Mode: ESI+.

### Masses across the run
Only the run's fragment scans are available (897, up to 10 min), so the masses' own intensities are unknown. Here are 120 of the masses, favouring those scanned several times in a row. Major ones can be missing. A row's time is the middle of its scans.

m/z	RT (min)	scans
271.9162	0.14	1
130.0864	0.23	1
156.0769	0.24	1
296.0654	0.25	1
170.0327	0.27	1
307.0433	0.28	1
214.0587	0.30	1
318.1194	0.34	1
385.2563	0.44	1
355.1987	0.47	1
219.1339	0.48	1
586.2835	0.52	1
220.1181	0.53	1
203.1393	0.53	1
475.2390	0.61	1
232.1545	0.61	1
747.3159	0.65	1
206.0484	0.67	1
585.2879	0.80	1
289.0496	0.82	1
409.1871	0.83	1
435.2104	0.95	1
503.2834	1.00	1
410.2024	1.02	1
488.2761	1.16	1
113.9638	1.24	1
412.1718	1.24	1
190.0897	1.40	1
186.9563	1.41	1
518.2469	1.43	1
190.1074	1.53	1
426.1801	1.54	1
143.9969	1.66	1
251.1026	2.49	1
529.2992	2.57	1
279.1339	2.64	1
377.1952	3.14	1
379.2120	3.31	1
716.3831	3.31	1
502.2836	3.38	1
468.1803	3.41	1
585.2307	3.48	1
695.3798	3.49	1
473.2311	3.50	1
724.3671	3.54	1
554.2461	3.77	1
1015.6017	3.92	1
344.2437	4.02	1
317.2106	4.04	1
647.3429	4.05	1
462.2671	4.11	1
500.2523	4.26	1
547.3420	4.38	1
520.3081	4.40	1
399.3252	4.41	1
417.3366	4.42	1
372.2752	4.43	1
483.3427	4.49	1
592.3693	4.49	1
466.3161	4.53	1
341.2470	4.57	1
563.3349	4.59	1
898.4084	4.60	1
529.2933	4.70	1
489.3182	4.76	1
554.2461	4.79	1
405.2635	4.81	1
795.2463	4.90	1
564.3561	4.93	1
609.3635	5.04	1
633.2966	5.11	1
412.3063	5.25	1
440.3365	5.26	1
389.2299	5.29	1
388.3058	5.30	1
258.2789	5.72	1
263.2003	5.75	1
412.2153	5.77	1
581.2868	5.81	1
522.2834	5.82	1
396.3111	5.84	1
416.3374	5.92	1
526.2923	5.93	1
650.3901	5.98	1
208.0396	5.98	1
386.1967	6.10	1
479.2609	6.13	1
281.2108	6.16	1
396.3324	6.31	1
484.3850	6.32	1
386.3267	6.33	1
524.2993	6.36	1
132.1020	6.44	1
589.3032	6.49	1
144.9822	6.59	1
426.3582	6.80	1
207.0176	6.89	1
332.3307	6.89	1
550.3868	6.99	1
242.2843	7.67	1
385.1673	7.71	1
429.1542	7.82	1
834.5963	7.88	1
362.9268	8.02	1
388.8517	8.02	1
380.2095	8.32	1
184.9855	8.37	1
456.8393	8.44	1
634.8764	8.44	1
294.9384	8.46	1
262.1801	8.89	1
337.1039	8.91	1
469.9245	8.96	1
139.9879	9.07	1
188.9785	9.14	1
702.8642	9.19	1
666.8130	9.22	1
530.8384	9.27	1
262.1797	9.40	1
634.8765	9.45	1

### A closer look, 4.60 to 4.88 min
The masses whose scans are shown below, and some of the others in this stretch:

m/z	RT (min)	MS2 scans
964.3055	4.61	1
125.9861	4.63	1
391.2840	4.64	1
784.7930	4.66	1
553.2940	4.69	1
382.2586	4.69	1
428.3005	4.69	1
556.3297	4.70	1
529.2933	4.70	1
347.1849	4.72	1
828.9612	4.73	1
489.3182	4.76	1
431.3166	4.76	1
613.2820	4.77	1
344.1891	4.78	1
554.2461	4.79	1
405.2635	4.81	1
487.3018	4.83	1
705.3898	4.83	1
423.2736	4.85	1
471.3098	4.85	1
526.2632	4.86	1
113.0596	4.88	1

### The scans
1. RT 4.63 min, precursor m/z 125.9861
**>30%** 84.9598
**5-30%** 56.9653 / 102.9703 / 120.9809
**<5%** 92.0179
Reads as calcium adduct ion (CaC3H4NO2+).

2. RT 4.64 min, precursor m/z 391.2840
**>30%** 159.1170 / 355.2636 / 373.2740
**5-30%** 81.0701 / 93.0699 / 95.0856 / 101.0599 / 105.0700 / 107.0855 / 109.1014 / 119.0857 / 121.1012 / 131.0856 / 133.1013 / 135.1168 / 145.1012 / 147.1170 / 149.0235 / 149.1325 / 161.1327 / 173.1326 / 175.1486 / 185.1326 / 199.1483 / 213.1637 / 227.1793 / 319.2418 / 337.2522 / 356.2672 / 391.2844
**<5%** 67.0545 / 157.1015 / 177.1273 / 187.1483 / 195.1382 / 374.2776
C24H39O4+; most likely C24H38O4 as [M+H]+. No structure assigned. Class: Steroids and steroid derivatives.
Structure candidates for C24H38O4 [M+H]+, most likely first: CC(CCC(=O)O)C1CCC2C3CC(=O)C4CC(O)CCC4(C)C3CCC12C 0.09; 3beta,7beta-Dihydroxychol-5-en-24-oic Acid, CC(CCC(=O)O)C1CCC2C3C(O)C=C4CC(O)CCC4(C)C3CCC12C 0.05; other 0.86
Assigned peaks: m/z 391.2844 C24H39O4+ precursor; m/z 373.2740 C24H37O3+ (H2O lost); m/z 355.2636 C24H35O2+ (2 H2O lost); m/z 337.2522 C24H33O+ (3 H2O lost); m/z 319.2418 C24H31+; m/z 227.1793 C17H23+; m/z 213.1637 C16H21+; m/z 199.1483 C15H19+; m/z 195.1382 C12H19O2+; m/z 187.1483 C14H19+; m/z 185.1326 C14H17+; m/z 177.1273 C12H17O+; m/z 175.1486 C13H19+; m/z 173.1326 C13H17+; m/z 161.1327 C12H17+; m/z 159.1170 C12H15+; m/z 157.1015 C12H13+; m/z 149.1325 C11H17+; m/z 149.0235 C8H5O3+; m/z 147.1170 C11H15+; m/z 145.1012 C11H13+; m/z 135.1168 C10H15+; m/z 133.1013 C10H13+; m/z 131.0856 C10H11+; m/z 121.1012 C9H13+; m/z 119.0857 C9H11+; m/z 109.1014 C8H13+; m/z 107.0855 C8H11+; m/z 105.0700 C8H9+; m/z 101.0599 C5H9O2+; m/z 95.0856 C7H11+; m/z 93.0699 C7H9+; m/z 81.0701 C6H9+; m/z 67.0545 C5H7+

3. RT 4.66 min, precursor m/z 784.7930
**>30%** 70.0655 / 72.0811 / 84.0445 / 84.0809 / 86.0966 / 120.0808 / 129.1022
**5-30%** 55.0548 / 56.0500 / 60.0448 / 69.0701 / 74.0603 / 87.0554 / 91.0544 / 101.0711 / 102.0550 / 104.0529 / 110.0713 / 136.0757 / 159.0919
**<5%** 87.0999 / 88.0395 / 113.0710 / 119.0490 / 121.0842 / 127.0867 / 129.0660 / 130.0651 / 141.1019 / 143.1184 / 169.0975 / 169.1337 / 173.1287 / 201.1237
Low-mass fragments fit 159.0919 C10H11N2+, 136.0757 C8H10NO+, 129.1022 C6H13N2O+, 120.0808 C8H10N+, 110.0713 C5H8N3+, 102.0550 C4H8NO2+, 101.0711 C4H9N2O+, 91.0544 C7H7+, 87.0554 C3H7N2O+, 86.0966 C5H12N+, 84.0809 C5H10N+, 84.0445 C4H6NO+, 74.0603 C3H8NO+, 72.0811 C4H10N+, 70.0655 C4H8N+, 69.0701 C5H9+, 60.0448 C2H6NO+, 56.0500 C3H6N+, 55.0548 C4H7+.

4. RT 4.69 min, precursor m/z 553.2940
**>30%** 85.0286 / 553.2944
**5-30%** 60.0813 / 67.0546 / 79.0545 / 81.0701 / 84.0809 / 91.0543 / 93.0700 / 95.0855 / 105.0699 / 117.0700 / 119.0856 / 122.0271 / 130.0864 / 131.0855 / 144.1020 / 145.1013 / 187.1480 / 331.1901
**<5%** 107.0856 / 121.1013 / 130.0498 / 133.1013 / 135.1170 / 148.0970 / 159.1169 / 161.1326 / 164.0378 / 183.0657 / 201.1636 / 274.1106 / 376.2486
Low-mass fragments fit 145.1013 C11H13+, 144.1020 C7H14NO2+, 131.0855 C10H11+, 130.0864 C6H12NO2+, 119.0856 C9H11+, 117.0700 C9H9+, 105.0699 C8H9+, 95.0855 C7H11+, 93.0700 C7H9+, 91.0543 C7H7+, 85.0286 C4H5O2+, 84.0809 C5H10N+, 81.0701 C6H9+, 79.0545 C6H7+, 67.0546 C5H7+, 60.0813 C3H10N+. Ranked ion formulas (unconfirmed): C28H45N2O7S+ 0.43.

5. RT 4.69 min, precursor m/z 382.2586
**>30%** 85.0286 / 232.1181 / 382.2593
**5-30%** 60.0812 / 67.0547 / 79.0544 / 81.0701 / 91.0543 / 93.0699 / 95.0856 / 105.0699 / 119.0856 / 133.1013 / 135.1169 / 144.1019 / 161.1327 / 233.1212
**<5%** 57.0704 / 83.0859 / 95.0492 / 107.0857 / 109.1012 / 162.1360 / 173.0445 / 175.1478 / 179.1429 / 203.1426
Level 3: CAR 14:3;O | C21H35NO5 | [M+H]+.
Assigned peaks: m/z 382.2593 C21H36NO5+ precursor; m/z 232.1181 C10H18NO5+; m/z 173.0445 C7H9O5+; m/z 161.1327 C12H17+; m/z 144.1019 C7H14NO2+; m/z 135.1169 C10H15+; m/z 133.1013 C10H13+; m/z 119.0856 C9H11+; m/z 105.0699 C8H9+; m/z 95.0856 C7H11+; m/z 93.0699 C7H9+; m/z 91.0543 C7H7+; m/z 85.0286 C4H5O2+; m/z 83.0859 C6H11+; m/z 81.0701 C6H9+; m/z 79.0544 C6H7+; m/z 67.0547 C5H7+; m/z 60.0812 C3H10N+

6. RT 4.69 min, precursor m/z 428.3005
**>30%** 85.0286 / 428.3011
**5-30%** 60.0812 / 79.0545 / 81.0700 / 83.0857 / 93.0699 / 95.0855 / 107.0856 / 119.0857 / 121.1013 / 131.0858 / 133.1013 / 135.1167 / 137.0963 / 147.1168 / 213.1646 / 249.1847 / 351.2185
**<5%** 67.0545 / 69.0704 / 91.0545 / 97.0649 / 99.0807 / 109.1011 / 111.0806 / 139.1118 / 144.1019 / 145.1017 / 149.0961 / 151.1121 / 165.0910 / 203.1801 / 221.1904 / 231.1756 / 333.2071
Fragments are those of a acylcarnitine. Mass fits CAR 16:2;O2, C23H41NO6, as [M+H]+.
Assigned peaks: m/z 428.3011 C23H42NO6+ precursor; m/z 351.2185 C20H31O5+; m/z 249.1847 C16H25O2+; m/z 213.1646 C16H21+; m/z 147.1168 C11H15+; m/z 144.1019 C7H14NO2+; m/z 137.0963 C9H13O+; m/z 135.1167 C10H15+; m/z 133.1013 C10H13+; m/z 131.0858 C10H11+; m/z 121.1013 C9H13+; m/z 119.0857 C9H11+; m/z 107.0856 C8H11+; m/z 95.0855 C7H11+; m/z 93.0699 C7H9+; m/z 85.0286 C4H5O2+; m/z 83.0857 C6H11+; m/z 81.0700 C6H9+; m/z 79.0545 C6H7+; m/z 60.0812 C3H10N+

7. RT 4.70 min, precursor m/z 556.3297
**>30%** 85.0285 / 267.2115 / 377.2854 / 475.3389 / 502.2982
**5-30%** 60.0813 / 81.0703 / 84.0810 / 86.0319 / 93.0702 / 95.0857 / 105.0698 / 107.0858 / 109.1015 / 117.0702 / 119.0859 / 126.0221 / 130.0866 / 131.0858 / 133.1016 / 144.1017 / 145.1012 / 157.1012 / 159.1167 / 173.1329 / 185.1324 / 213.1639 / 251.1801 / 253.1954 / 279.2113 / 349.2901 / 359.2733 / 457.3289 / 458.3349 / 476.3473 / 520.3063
Tentative composition C29H50NO7S+. This spectrum alone may not be enough to confirm it.
Assigned peaks: m/z 502.2982 C29H44NO4S+ (3 H2O lost); m/z 377.2854 C27H37O+; m/z 359.2733 C27H35+; m/z 349.2901 C26H37+; m/z 279.2113 C21H27+; m/z 267.2115 C20H27+; m/z 253.1954 C19H25+; m/z 251.1801 C19H23+; m/z 213.1639 C16H21+; m/z 185.1324 C14H17+; m/z 173.1329 C13H17+; m/z 159.1167 C12H15+; m/z 157.1012 C12H13+; m/z 145.1012 C11H13+; m/z 144.1017 C7H14NO2+; m/z 133.1016 C10H13+; m/z 131.0858 C10H11+; m/z 130.0866 C6H12NO2+; m/z 126.0221 C2H8NO3S+; m/z 119.0859 C9H11+; m/z 117.0702 C9H9+; m/z 109.1015 C8H13+; m/z 107.0858 C8H11+; m/z 105.0698 C8H9+; m/z 95.0857 C7H11+; m/z 93.0702 C7H9+; m/z 85.0285 C4H5O2+; m/z 84.0810 C5H10N+; m/z 81.0703 C6H9+; m/z 60.0813 C3H10N+

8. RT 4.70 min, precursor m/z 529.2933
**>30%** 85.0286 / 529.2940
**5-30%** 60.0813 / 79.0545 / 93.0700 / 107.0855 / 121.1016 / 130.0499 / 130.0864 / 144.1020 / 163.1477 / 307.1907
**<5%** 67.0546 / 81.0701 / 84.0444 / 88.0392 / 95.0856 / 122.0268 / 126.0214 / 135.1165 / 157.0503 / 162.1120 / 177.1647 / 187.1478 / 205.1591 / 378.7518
Low-mass fragments fit 163.1477 C12H19+, 144.1020 C7H14NO2+, 130.0864 C6H12NO2+, 130.0499 C5H8NO3+, 121.1016 C9H13+, 107.0855 C8H11+, 93.0700 C7H9+, 85.0286 C4H5O2+, 79.0545 C6H7+, 60.0813 C3H10N+. Ranked ion formulas (unconfirmed): C26H45N2O7S+ 0.22.

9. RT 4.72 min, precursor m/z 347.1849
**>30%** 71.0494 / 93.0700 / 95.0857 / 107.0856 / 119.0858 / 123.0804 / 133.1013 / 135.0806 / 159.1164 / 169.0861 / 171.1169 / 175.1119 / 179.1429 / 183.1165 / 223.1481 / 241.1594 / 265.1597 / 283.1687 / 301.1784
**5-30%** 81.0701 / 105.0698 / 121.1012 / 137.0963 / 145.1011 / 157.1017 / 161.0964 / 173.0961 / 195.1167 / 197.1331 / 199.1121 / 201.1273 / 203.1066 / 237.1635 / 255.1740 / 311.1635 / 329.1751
The ion is C20H27O5+.
Assigned peaks: m/z 329.1751 C20H25O4+ (H2O lost); m/z 311.1635 C20H23O3+ (2 H2O lost); m/z 283.1687 C19H23O2+ (CH2O2 + H2O lost); m/z 265.1597 C19H21O+; m/z 255.1740 C18H23O+ (C2H4O4 lost); m/z 241.1594 C17H21O+; m/z 237.1635 C18H21+; m/z 223.1481 C17H19+; m/z 203.1066 C13H15O2+; m/z 201.1273 C14H17O+; m/z 199.1121 C14H15O+; m/z 197.1331 C15H17+; m/z 195.1167 C15H15+; m/z 183.1165 C14H15+; m/z 179.1429 C12H19O+; m/z 175.1119 C12H15O+; m/z 173.0961 C12H13O+; m/z 171.1169 C13H15+; m/z 169.0861 C9H13O3+; m/z 161.0964 C11H13O+; m/z 159.1164 C12H15+; m/z 157.1017 C12H13+; m/z 145.1011 C11H13+; m/z 137.0963 C9H13O+; m/z 135.0806 C9H11O+; m/z 133.1013 C10H13+; m/z 123.0804 C8H11O+; m/z 121.1012 C9H13+; m/z 119.0858 C9H11+; m/z 107.0856 C8H11+; m/z 105.0698 C8H9+; m/z 95.0857 C7H11+; m/z 93.0700 C7H9+; m/z 81.0701 C6H9+; m/z 71.0494 C4H7O+

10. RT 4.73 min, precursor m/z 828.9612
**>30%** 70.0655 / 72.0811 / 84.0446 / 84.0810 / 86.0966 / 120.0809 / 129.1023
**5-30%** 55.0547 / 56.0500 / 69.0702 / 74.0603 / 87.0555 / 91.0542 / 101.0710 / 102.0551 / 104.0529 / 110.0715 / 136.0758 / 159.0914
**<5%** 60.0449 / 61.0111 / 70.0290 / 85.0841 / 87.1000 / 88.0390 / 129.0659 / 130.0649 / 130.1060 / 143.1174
Low-mass fragments fit 159.0914 C10H11N2+, 136.0758 C8H10NO+, 129.1023 C6H13N2O+, 120.0809 C8H10N+, 110.0715 C5H8N3+, 102.0551 C4H8NO2+, 101.0710 C4H9N2O+, 91.0542 C7H7+, 87.0555 C3H7N2O+, 86.0966 C5H12N+, 84.0810 C5H10N+, 84.0446 C4H6NO+, 74.0603 C3H8NO+, 72.0811 C4H10N+, 70.0655 C4H8N+, 69.0702 C5H9+, 56.0500 C3H6N+, 55.0547 C4H7+.

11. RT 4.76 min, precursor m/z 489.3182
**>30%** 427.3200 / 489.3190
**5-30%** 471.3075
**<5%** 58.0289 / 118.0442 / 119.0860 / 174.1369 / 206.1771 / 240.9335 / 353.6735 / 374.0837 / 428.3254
C27H46NaO6+; most likely C27H46O6 as [M+Na]+. No structure assigned. Class: Steroids and steroid derivatives.
Structure candidates for C27H46O6 [M+Na]+, most likely first: CC(CCC(O)C(C)C(=O)O)C1CCC2C3C(O)CC4CC(O)CCC4(C)C3CC(O)C12C 0.12; other 0.88
Assigned peaks: m/z 489.3190 C27H46NaO6+ precursor; m/z 471.3075 C27H44NaO5+ (H2O lost); m/z 427.3200 C26H44NaO3+ (CH2O3 lost); m/z 119.0860 C9H11+

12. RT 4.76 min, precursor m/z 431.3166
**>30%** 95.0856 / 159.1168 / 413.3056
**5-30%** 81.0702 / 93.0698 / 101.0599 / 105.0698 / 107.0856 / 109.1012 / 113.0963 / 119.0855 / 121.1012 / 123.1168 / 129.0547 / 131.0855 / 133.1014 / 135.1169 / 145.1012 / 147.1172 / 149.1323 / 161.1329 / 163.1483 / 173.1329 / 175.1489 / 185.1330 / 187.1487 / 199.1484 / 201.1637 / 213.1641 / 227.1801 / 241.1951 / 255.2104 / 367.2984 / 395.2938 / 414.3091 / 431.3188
The ion is C27H43O4+. Class: Steroids and steroid derivatives.
Assigned peaks: m/z 431.3188 C27H43O4+ precursor; m/z 413.3056 C27H41O3+ (H2O lost); m/z 395.2938 C27H39O2+ (2 H2O lost); m/z 367.2984 C26H39O+ (CH2O2 + H2O lost); m/z 255.2104 C19H27+; m/z 241.1951 C18H25+; m/z 227.1801 C17H23+; m/z 213.1641 C16H21+; m/z 201.1637 C15H21+; m/z 199.1484 C15H19+; m/z 187.1487 C14H19+; m/z 185.1330 C14H17+; m/z 175.1489 C13H19+; m/z 173.1329 C13H17+; m/z 163.1483 C12H19+; m/z 161.1329 C12H17+; m/z 159.1168 C12H15+; m/z 149.1323 C11H17+; m/z 147.1172 C11H15+; m/z 145.1012 C11H13+; m/z 135.1169 C10H15+; m/z 133.1014 C10H13+; m/z 131.0855 C10H11+; m/z 129.0547 C6H9O3+; m/z 123.1168 C9H15+; m/z 121.1012 C9H13+; m/z 119.0855 C9H11+; m/z 113.0963 C7H13O+; m/z 109.1012 C8H13+; m/z 107.0856 C8H11+; m/z 105.0698 C8H9+; m/z 101.0599 C5H9O2+; m/z 95.0856 C7H11+; m/z 93.0698 C7H9+; m/z 81.0702 C6H9+

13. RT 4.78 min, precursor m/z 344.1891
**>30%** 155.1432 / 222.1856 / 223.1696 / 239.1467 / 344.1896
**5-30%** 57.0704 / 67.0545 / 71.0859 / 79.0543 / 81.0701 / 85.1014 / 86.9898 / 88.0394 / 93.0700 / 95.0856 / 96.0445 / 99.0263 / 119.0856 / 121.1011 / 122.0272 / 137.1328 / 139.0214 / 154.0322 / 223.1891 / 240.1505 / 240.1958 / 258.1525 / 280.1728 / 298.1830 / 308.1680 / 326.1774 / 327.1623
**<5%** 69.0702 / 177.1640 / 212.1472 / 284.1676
C17H30NO4S+; most likely C17H29NO4S as [M+H]+. No structure assigned. Class: Carboxylic acids and derivatives.
Assigned peaks: m/z 344.1896 C17H30NO4S+ precursor; m/z 327.1623 C17H27O4S+ (NH3 lost); m/z 326.1774 C17H28NO3S+ (H2O lost); m/z 308.1680 C17H26NO2S+ (2 H2O lost); m/z 298.1830 C16H28NO2S+ (CH2O2 lost); m/z 284.1676 C15H26NO2S+ (C2H4O2 lost); m/z 280.1728 C16H26NOS+ (CH2O2 + H2O lost); m/z 258.1525 C13H24NO2S+ (C4H6O2 lost); m/z 240.1958 C14H26NO2+; m/z 239.1467 C14H23OS+; m/z 223.1696 C14H23O2+; m/z 222.1856 C14H24NO+; m/z 212.1472 C12H22NS+; m/z 177.1640 C13H21+; m/z 155.1432 C10H19O+; m/z 154.0322 C7H8NOS+; m/z 139.0214 C7H7OS+; m/z 137.1328 C10H17+; m/z 122.0272 C3H8NO2S+; m/z 121.1011 C9H13+; m/z 119.0856 C9H11+; m/z 99.0263 C5H7S+; m/z 96.0445 C5H6NO+; m/z 95.0856 C7H11+; m/z 93.0700 C7H9+; m/z 88.0394 C3H6NO2+; m/z 86.9898 C3H3OS+; m/z 85.1014 C6H13+; m/z 81.0701 C6H9+; m/z 79.0543 C6H7+; m/z 71.0859 C5H11+; m/z 69.0702 C5H9+; m/z 67.0545 C5H7+; m/z 57.0704 C4H9+

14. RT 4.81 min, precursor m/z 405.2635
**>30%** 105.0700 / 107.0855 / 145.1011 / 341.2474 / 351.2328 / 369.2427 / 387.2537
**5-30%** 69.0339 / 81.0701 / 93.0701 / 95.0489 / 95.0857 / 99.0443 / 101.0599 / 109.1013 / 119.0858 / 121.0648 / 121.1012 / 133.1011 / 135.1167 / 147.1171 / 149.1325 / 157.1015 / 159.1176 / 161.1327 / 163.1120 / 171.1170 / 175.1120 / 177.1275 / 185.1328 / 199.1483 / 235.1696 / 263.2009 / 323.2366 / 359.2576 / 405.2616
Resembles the [M+H-H2O]+ spectrum of cholic acid (CC(CCC(=O)O)C1CCC2C3C(O)CC4CC(O)CCC4(C)C3CC(O)C12C, m/z 391.2843); the precursor differs by +O -H2. Ion formula C24H37O5+. Treat the relationship as a lead only.
Assigned peaks: m/z 405.2616 C24H37O5+ precursor; m/z 387.2537 C24H35O4+ (H2O lost); m/z 369.2427 C24H33O3+ (2 H2O lost); m/z 351.2328 C24H31O2+ (3 H2O lost); m/z 323.2366 C23H31O+; m/z 199.1483 C15H19+; m/z 185.1328 C14H17+; m/z 175.1120 C12H15O+; m/z 171.1170 C13H15+; m/z 163.1120 C11H15O+; m/z 161.1327 C12H17+; m/z 159.1176 C12H15+; m/z 157.1015 C12H13+; m/z 149.1325 C11H17+; m/z 147.1171 C11H15+; m/z 145.1011 C11H13+; m/z 135.1167 C10H15+; m/z 133.1011 C10H13+; m/z 121.1012 C9H13+; m/z 121.0648 C8H9O+; m/z 119.0858 C9H11+; m/z 109.1013 C8H13+; m/z 107.0855 C8H11+; m/z 105.0700 C8H9+; m/z 101.0599 C5H9O2+; m/z 99.0443 C5H7O2+; m/z 95.0857 C7H11+; m/z 95.0489 C6H7O+; m/z 93.0701 C7H9+; m/z 81.0701 C6H9+; m/z 69.0339 C4H5O+

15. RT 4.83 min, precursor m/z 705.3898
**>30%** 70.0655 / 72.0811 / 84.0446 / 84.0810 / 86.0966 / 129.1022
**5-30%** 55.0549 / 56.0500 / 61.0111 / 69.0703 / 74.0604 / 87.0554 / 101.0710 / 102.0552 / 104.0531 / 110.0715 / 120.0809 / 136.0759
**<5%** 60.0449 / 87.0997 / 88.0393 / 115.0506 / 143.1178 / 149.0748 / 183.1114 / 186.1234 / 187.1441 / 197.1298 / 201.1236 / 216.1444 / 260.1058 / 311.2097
Low-mass fragments fit 136.0759 C8H10NO+, 129.1022 C6H13N2O+, 120.0809 C8H10N+, 110.0715 C5H8N3+, 102.0552 C4H8NO2+, 101.0710 C4H9N2O+, 87.0554 C3H7N2O+, 86.0966 C5H12N+, 84.0810 C5H10N+, 84.0446 C4H6NO+, 74.0604 C3H8NO+, 72.0811 C4H10N+, 70.0655 C4H8N+, 69.0703 C5H9+, 56.0500 C3H6N+, 55.0549 C4H7+.

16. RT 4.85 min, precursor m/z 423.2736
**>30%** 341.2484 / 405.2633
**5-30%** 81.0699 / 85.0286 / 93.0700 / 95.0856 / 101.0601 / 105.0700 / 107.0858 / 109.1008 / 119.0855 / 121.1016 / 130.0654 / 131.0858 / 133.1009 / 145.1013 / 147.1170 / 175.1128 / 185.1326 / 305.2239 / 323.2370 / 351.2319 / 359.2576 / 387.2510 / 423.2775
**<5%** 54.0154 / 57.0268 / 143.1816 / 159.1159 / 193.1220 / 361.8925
The ion is C24H39O6+.
Assigned peaks: m/z 423.2775 C24H39O6+ precursor; m/z 405.2633 C24H37O5+ (H2O lost); m/z 359.2576 C23H35O3+ (CH2O2 + H2O lost); m/z 351.2319 C24H31O2+; m/z 341.2484 C23H33O2+; m/z 323.2370 C23H31O+; m/z 193.1220 C12H17O2+; m/z 185.1326 C14H17+; m/z 175.1128 C12H15O+; m/z 147.1170 C11H15+; m/z 145.1013 C11H13+; m/z 133.1009 C10H13+; m/z 131.0858 C10H11+; m/z 121.1016 C9H13+; m/z 119.0855 C9H11+; m/z 109.1008 C8H13+; m/z 107.0858 C8H11+; m/z 105.0700 C8H9+; m/z 101.0601 C5H9O2+; m/z 95.0856 C7H11+; m/z 93.0700 C7H9+; m/z 85.0286 C4H5O2+; m/z 81.0699 C6H9+

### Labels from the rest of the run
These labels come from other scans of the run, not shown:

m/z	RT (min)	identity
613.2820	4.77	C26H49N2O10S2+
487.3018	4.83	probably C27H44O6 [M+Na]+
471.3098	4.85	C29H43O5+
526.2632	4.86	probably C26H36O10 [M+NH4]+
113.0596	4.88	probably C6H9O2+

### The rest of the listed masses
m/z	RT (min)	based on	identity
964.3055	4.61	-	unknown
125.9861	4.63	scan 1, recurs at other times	probably a calcium adduct ion (perhaps background, or a peak's tail)
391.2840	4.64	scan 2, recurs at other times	probably C24H38O4 [M+H]+ (perhaps background, or a peak's tail)
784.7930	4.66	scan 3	unknown
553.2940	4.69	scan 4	unknown
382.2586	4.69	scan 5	CAR 14:3;O, C21H35NO5 [M+H]+
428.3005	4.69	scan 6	CAR 16:2;O2, C23H41NO6 [M+H]+
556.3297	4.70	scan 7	tentatively C29H50NO7S+
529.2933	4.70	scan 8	unknown
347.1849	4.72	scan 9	C20H27O5+
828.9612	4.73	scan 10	unknown
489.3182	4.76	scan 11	probably C27H46O6 [M+Na]+
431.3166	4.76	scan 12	C27H43O4+
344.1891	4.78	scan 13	probably C17H29NO4S [M+H]+
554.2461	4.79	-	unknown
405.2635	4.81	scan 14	C24H37O5+
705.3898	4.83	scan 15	unknown
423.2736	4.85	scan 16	C24H39O6+